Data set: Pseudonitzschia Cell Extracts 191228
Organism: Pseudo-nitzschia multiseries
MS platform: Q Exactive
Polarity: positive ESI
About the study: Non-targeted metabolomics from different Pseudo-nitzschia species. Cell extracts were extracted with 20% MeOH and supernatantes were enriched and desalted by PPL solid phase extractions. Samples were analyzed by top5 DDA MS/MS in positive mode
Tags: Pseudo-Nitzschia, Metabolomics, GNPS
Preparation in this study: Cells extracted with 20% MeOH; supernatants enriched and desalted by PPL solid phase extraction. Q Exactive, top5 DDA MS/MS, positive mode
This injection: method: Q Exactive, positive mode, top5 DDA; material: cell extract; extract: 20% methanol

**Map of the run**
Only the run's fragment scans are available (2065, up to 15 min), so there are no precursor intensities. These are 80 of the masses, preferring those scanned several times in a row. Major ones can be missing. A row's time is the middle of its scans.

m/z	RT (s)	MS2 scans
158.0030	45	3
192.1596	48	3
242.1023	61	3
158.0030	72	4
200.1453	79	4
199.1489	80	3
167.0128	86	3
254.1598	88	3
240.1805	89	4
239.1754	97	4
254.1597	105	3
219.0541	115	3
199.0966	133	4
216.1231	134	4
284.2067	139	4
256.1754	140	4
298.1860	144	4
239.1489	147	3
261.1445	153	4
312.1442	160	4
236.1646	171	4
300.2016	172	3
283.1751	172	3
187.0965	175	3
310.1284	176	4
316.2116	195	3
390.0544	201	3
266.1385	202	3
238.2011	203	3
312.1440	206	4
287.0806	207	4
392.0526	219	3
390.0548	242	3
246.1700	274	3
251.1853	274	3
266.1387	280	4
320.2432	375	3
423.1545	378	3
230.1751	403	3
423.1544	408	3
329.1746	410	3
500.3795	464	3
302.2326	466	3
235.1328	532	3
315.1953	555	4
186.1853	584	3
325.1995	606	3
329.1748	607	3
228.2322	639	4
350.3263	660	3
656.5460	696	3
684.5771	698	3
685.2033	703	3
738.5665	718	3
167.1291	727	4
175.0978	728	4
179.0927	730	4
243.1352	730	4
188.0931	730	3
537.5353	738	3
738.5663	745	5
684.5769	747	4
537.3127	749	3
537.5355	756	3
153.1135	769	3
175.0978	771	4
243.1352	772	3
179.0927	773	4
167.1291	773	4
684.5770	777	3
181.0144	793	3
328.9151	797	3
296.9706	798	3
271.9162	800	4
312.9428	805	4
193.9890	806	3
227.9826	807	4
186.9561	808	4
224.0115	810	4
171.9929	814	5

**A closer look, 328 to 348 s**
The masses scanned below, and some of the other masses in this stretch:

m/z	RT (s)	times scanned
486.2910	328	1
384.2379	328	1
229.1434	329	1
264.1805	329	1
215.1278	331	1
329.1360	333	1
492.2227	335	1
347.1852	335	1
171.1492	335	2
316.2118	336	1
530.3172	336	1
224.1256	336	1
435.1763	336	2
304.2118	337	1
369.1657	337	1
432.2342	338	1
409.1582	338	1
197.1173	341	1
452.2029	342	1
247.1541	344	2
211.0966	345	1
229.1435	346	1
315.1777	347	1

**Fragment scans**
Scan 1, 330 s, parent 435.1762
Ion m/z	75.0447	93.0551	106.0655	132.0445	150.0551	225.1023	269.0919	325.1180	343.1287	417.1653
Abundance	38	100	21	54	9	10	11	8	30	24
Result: Ion C21H27N2O8+, likely [M+H]+ of C21H26N2O8; structure open. (p = 0.87). Likely class: Benzene and substituted derivatives.
Candidates for C21H26N2O8 [M+H]+, with the chance of each: O=C(Nc1ccc(Cc2ccc(NC(=O)OCC(O)CO)cc2)cc1)OCC(O)CO (in silico), p=0.20 | O=C(Nc1ccc(Cc2ccc(NC(=O)OC(CO)CO)cc2)cc1)OC(CO)CO, p=0.03 | other, p=0.77
Peak assignments: 75.0447: C3H7O2+ | 93.0551: C3H9O3+ | 106.0655: C7H8N+ | 132.0445: C8H6NO+ | 150.0551: C8H8NO2+ | 225.1023: C14H13N2O+ | 269.0919: C15H13N2O3+

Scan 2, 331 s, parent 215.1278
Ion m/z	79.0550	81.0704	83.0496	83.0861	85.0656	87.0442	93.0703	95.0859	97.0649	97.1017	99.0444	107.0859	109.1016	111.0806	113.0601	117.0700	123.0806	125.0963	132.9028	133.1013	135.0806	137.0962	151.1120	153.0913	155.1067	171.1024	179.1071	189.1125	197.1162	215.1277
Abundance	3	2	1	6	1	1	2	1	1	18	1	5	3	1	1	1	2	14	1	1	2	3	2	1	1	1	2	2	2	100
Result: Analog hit: Azelaic acid | O=C(O)CCCCCCCC(=O)O | [M+H]+ | delta +26.0157 | +C2H2. Formula C11H18O4, [M+H]+. The formula is firmer than the structure.
Peak assignments: 79.0550: C6H7+ | 81.0704: C6H9+ | 83.0496: C5H7O+ | 83.0861: C6H11+ | 85.0656: C5H9O+ | 87.0442: C4H7O2+ | 93.0703: C7H9+ | 95.0859: C7H11+ | 97.1017: C7H13+ | 99.0444: C5H7O2+ | 107.0859: C8H11+ | 109.1016: C8H13+ | 111.0806: C7H11O+ | 113.0601: C6H9O2+ | 117.0700: C9H9+ | 125.0963: C8H13O+ (C3H6O3 lost) | 133.1013: C10H13+ | 135.0806: C9H11O+ | 137.0962: C9H13O+ (C2H6O3 lost) | 151.1120: C10H15O+ (CH2O2 + H2O lost) | 153.0913: C9H13O2+ (C2H6O2 lost) | 171.1024: C9H15O3+ (C2H4O lost) | 179.1071: C11H15O2+ (2 H2O lost) | 189.1125: C9H17O4+ (C2H2 lost) | 215.1277: precursor

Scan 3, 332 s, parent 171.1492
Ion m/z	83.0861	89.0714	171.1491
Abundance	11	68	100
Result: Ion C9H19N2O+, likely [M+H]+ of C9H18N2O; structure open. (p = 0.94).
Candidates for C9H18N2O [M+H]+, with the chance of each: 2-amino-N-cyclohexylpropanamide, CC(N)C(=O)NC1CCCCC1, p=0.08 | 2-(methylamino)-N-(1-methylcyclopentyl)acetamide, CNCC(=O)NC1(C)CCCC1, p=0.04 | 1-Cyclohexyl-3-ethylurea, CCNC(=O)NC1CCCCC1, p=0.04 | other, p=0.84
Peak assignments: 83.0861: C6H11+ (C3H8N2O lost) | 89.0714: C3H9N2O+ (C6H10 lost) | 171.1491: precursor

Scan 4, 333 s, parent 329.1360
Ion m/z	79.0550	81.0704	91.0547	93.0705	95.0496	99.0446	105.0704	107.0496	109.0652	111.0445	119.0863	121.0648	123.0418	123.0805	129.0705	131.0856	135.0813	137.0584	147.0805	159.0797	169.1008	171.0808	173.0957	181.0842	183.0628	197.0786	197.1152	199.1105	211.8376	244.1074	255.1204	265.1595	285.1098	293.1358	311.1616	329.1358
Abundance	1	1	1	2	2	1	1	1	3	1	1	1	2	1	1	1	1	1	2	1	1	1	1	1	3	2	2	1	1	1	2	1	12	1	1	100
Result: Best ion formula, uncertain: C17H22NaO5+. (p = 0.85).
Peak assignments: 79.0550: C6H7+ | 81.0704: C6H9+ | 91.0547: C7H7+ | 93.0705: C7H9+ | 95.0496: C6H7O+ | 99.0446: C5H7O2+ | 105.0704: C8H9+ | 107.0496: C7H7O+ | 109.0652: C7H9O+ | 111.0445: C6H7O2+ | 119.0863: C9H11+ | 121.0648: C8H9O+ | 123.0418: C5H8NaO2+ | 123.0805: C8H11O+ | 129.0705: C10H9+ | 131.0856: C10H11+ | 135.0813: C9H11O+ | 137.0584: C6H10NaO2+ | 147.0805: C10H11O+ | 169.1008: C13H13+ | 171.0808: C12H11O+ | 173.0957: C12H13O+ | 181.0842: C8H14NaO3+ | 183.0628: C7H12NaO4+ | 197.0786: C8H14NaO4+ | 197.1152: C9H18NaO3+ | 199.1105: C12H16NaO+ | 285.1098: C15H18NaO4+ (C2H4O lost) | 329.1358: precursor

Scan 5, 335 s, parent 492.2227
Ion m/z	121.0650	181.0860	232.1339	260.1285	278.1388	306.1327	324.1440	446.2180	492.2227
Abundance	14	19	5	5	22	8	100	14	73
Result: Ion C25H34NO9+, likely [M+H]+ of C25H33NO9; structure open.

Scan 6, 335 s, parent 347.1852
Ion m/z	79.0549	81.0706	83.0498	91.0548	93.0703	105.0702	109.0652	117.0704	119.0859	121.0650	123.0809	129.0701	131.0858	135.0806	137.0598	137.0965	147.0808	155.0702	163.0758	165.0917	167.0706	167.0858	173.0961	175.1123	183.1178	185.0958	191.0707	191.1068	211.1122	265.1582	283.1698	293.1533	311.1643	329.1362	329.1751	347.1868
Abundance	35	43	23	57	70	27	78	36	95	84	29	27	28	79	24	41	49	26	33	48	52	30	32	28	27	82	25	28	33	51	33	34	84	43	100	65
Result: The ion is C20H27O5+. (p = 0.99).
Peak assignments: 79.0549: C6H7+ | 81.0706: C6H9+ | 83.0498: C5H7O+ | 91.0548: C7H7+ | 93.0703: C7H9+ | 105.0702: C8H9+ | 109.0652: C7H9O+ | 117.0704: C9H9+ | 119.0859: C9H11+ | 121.0650: C8H9O+ | 123.0809: C8H11O+ | 129.0701: C10H9+ | 131.0858: C10H11+ | 135.0806: C9H11O+ | 137.0598: C8H9O2+ | 137.0965: C9H13O+ | 147.0808: C10H11O+ | 155.0702: C8H11O3+ | 163.0758: C10H11O2+ | 165.0917: C10H13O2+ | 167.0706: C9H11O3+ | 167.0858: C13H11+ | 173.0961: C12H13O+ | 175.1123: C12H15O+ | 183.1178: C14H15+ | 185.0958: C13H13O+ | 191.0707: C11H11O3+ | 191.1068: C12H15O2+ | 211.1122: C15H15O+ | 283.1698: C19H23O2+ (CH2O2 + H2O lost) | 311.1643: C20H23O3+ (2 H2O lost) | 329.1751: C20H25O4+ (H2O lost) | 347.1868: precursor

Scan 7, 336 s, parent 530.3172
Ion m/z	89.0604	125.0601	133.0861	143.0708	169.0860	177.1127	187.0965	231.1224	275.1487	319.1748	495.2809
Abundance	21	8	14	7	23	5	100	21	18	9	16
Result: Ion C23H48NO12+, likely [M+NH4]+ of C23H44O12; structure open. (p = 0.98).
Candidates for C23H44O12 [M+NH4]+, with the chance of each: O=C(O)CCCCCC(=O)OCCOCCOCCOCCOCCOCCOCCOCCO (in silico), p=0.16 | other, p=0.84
Peak assignments: 89.0604: C4H9O2+ | 125.0601: C7H9O2+ | 133.0861: C6H13O3+ | 143.0708: C7H11O3+ | 169.0860: C9H13O3+ | 177.1127: C8H17O4+ | 187.0965: C9H15O4+ | 231.1224: C11H19O5+ | 275.1487: C13H23O6+ | 495.2809: C23H43O11+ (H2O + NH3 lost)

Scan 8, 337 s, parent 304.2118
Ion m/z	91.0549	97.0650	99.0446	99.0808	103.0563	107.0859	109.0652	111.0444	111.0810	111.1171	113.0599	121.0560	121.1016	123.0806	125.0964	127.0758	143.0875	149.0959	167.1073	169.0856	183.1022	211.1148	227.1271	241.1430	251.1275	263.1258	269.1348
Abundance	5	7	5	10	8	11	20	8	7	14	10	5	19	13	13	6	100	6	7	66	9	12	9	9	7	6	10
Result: Best ion formula, uncertain: C15H30NO5+. The call may need more than this one scan. Some main peaks are unassigned, so the spectrum may be mixed.

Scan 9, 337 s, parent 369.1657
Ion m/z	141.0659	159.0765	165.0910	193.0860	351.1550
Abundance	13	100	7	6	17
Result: The ion is C17H25N2O7+. (p = 0.96). Likely class: Carboxylic acids and derivatives.
Peak assignments: 141.0659: C6H9N2O2+ | 159.0765: C6H11N2O3+ | 165.0910: C10H13O2+ | 193.0860: C11H13O3+

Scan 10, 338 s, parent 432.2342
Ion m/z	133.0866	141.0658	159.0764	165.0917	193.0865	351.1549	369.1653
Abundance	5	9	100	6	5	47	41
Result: Fragments with one fitting formula: 165.0917 C10H13O2+, 159.0764 C6H11N2O3+.

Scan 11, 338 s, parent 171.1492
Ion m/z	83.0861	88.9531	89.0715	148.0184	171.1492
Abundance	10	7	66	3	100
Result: Ion C9H19N2O+, likely [M+H]+ of C9H18N2O; structure open. (p = 0.93).
Candidates for C9H18N2O [M+H]+, with the chance of each: 2-amino-N-cyclohexylpropanamide, CC(N)C(=O)NC1CCCCC1, p=0.08 | 2-(methylamino)-N-(1-methylcyclopentyl)acetamide, CNCC(=O)NC1(C)CCCC1, p=0.04 | 1-Cyclohexyl-3-ethylurea, CCNC(=O)NC1CCCCC1, p=0.04 | other, p=0.84
Peak assignments: 83.0861: C6H11+ (C3H8N2O lost) | 89.0715: C3H9N2O+ (C6H10 lost) | 171.1492: precursor

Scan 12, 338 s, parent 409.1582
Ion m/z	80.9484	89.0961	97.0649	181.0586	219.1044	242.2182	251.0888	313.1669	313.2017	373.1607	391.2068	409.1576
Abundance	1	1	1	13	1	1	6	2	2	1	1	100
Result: Best ion formula, uncertain: C17H26N2NaO8+. This ion alone may not settle the call. (p = 0.72).
Peak assignments: 89.0961: C5H13O+ | 97.0649: C6H9O+ | 181.0586: C6H10N2NaO3+ | 373.1607: C16H25N2O8+ (CHNa lost) | 409.1576: precursor

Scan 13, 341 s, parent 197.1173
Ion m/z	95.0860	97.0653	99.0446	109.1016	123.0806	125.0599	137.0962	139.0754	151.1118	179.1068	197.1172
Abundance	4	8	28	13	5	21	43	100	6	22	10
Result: The ion is C11H17O3+. (p = 1.00).
Peak assignments: 95.0860: C7H11+ | 97.0653: C6H9O+ | 99.0446: C5H7O2+ (C6H10O lost) | 109.1016: C8H13+ (C3H4O3 lost) | 123.0806: C8H11O+ (C3H6O2 lost) | 125.0599: C7H9O2+ (C4H8O lost) | 137.0962: C9H13O+ (C2H4O2 lost) | 139.0754: C8H11O2+ (C3H6O lost) | 151.1118: C10H15O+ (CH2O2 lost) | 179.1068: C11H15O2+ (H2O lost) | 197.1172: precursor

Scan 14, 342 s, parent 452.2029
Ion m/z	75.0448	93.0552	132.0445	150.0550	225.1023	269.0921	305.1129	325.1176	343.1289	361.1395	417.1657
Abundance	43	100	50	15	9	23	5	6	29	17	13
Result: Ion C21H30N3O8+, likely [M+NH4]+ of C21H26N2O8; structure open. (p = 0.93). Likely class: Benzene and substituted derivatives.
Candidates for C21H26N2O8 [M+NH4]+, with the chance of each: O=C(Nc1ccc(Cc2ccc(NC(=O)OCC(O)CO)cc2)cc1)OCC(O)CO (in silico), p=0.21 | O=C(Nc1ccc(Cc2ccc(NC(=O)OC(CO)CO)cc2)cc1)OC(CO)CO, p=0.06 | other, p=0.73
Peak assignments: 75.0448: C3H7O2+ | 93.0552: C3H9O3+ | 132.0445: C8H6NO+ | 150.0550: C8H8NO2+ | 225.1023: C14H13N2O+ | 343.1289: C18H19N2O5+ | 361.1395: C18H21N2O6+ (C3H9NO2 lost) | 417.1657: C21H25N2O7+ (H2O + NH3 lost)

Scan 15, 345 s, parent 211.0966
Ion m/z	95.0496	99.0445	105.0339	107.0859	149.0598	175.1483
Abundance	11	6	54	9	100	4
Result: Ion C11H15O4+, likely [M+H]+ of C11H14O4; structure open. (p = 0.99). Likely class: Benzene and substituted derivatives.
Candidates for C11H14O4 [M+H]+, with the chance of each: 2-(2-Hydroxyethoxy)ethyl benzoate, O=C(OCCOCCO)c1ccccc1, p=0.37 | other, p=0.63
Peak assignments: 95.0496: C6H7O+ | 99.0445: C5H7O2+ | 105.0339: C7H5O+ | 107.0859: C8H11+ | 149.0598: C9H9O2+ (C2H6O2 lost)

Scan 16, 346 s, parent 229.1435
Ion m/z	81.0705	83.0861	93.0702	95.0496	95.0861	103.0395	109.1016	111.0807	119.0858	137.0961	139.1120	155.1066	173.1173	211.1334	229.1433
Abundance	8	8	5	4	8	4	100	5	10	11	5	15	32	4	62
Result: The ion is C12H21O4+. (p = 1.00).
Peak assignments: 81.0705: C6H9+ | 83.0861: C6H11+ | 93.0702: C7H9+ | 95.0496: C6H7O+ | 95.0861: C7H11+ | 103.0395: C4H7O3+ | 109.1016: C8H13+ | 111.0807: C7H11O+ | 119.0858: C9H11+ | 137.0961: C9H13O+ (C3H8O3 lost) | 139.1120: C9H15O+ (C3H6O3 lost) | 155.1066: C9H15O2+ (C3H6O2 lost) | 173.1173: C9H17O3+ (C3H4O lost) | 211.1334: C12H19O3+ (H2O lost) | 229.1433: precursor

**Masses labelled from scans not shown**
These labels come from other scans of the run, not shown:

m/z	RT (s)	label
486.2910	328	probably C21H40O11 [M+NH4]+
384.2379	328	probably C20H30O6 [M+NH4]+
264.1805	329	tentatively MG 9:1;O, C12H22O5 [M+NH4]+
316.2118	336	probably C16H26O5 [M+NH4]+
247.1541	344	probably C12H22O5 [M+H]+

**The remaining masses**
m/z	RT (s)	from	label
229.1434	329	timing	probably [M+H-H2O]+ of the molecule that gives 264.1805 (tentatively MG 9:1;O)
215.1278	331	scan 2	probably C11H18O4 [M+H]+
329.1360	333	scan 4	tentatively C17H22NaO5+
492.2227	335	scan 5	probably C25H33NO9 [M+H]+
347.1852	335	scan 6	C20H27O5+
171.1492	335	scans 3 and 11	probably C9H18N2O [M+H]+
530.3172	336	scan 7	probably C23H44O12 [M+NH4]+
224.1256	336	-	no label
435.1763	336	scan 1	probably C21H26N2O8 [M+H]+
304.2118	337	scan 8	tentatively C15H30NO5+ (the spectrum may be mixed)
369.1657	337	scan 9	C17H25N2O7+
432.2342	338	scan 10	no label
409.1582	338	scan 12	tentatively C17H26N2NaO8+
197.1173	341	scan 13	C11H17O3+
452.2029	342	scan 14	probably C21H26N2O8 [M+NH4]+
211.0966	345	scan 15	probably C11H14O4 [M+H]+
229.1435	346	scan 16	C12H21O4+
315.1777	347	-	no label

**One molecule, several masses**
- At 329 s, 2 masses probably come from one molecule, tentatively MG 9:1;O (C12H22O5): 264.1805 [M+NH4]+ and 229.1434 [M+H-H2O]+.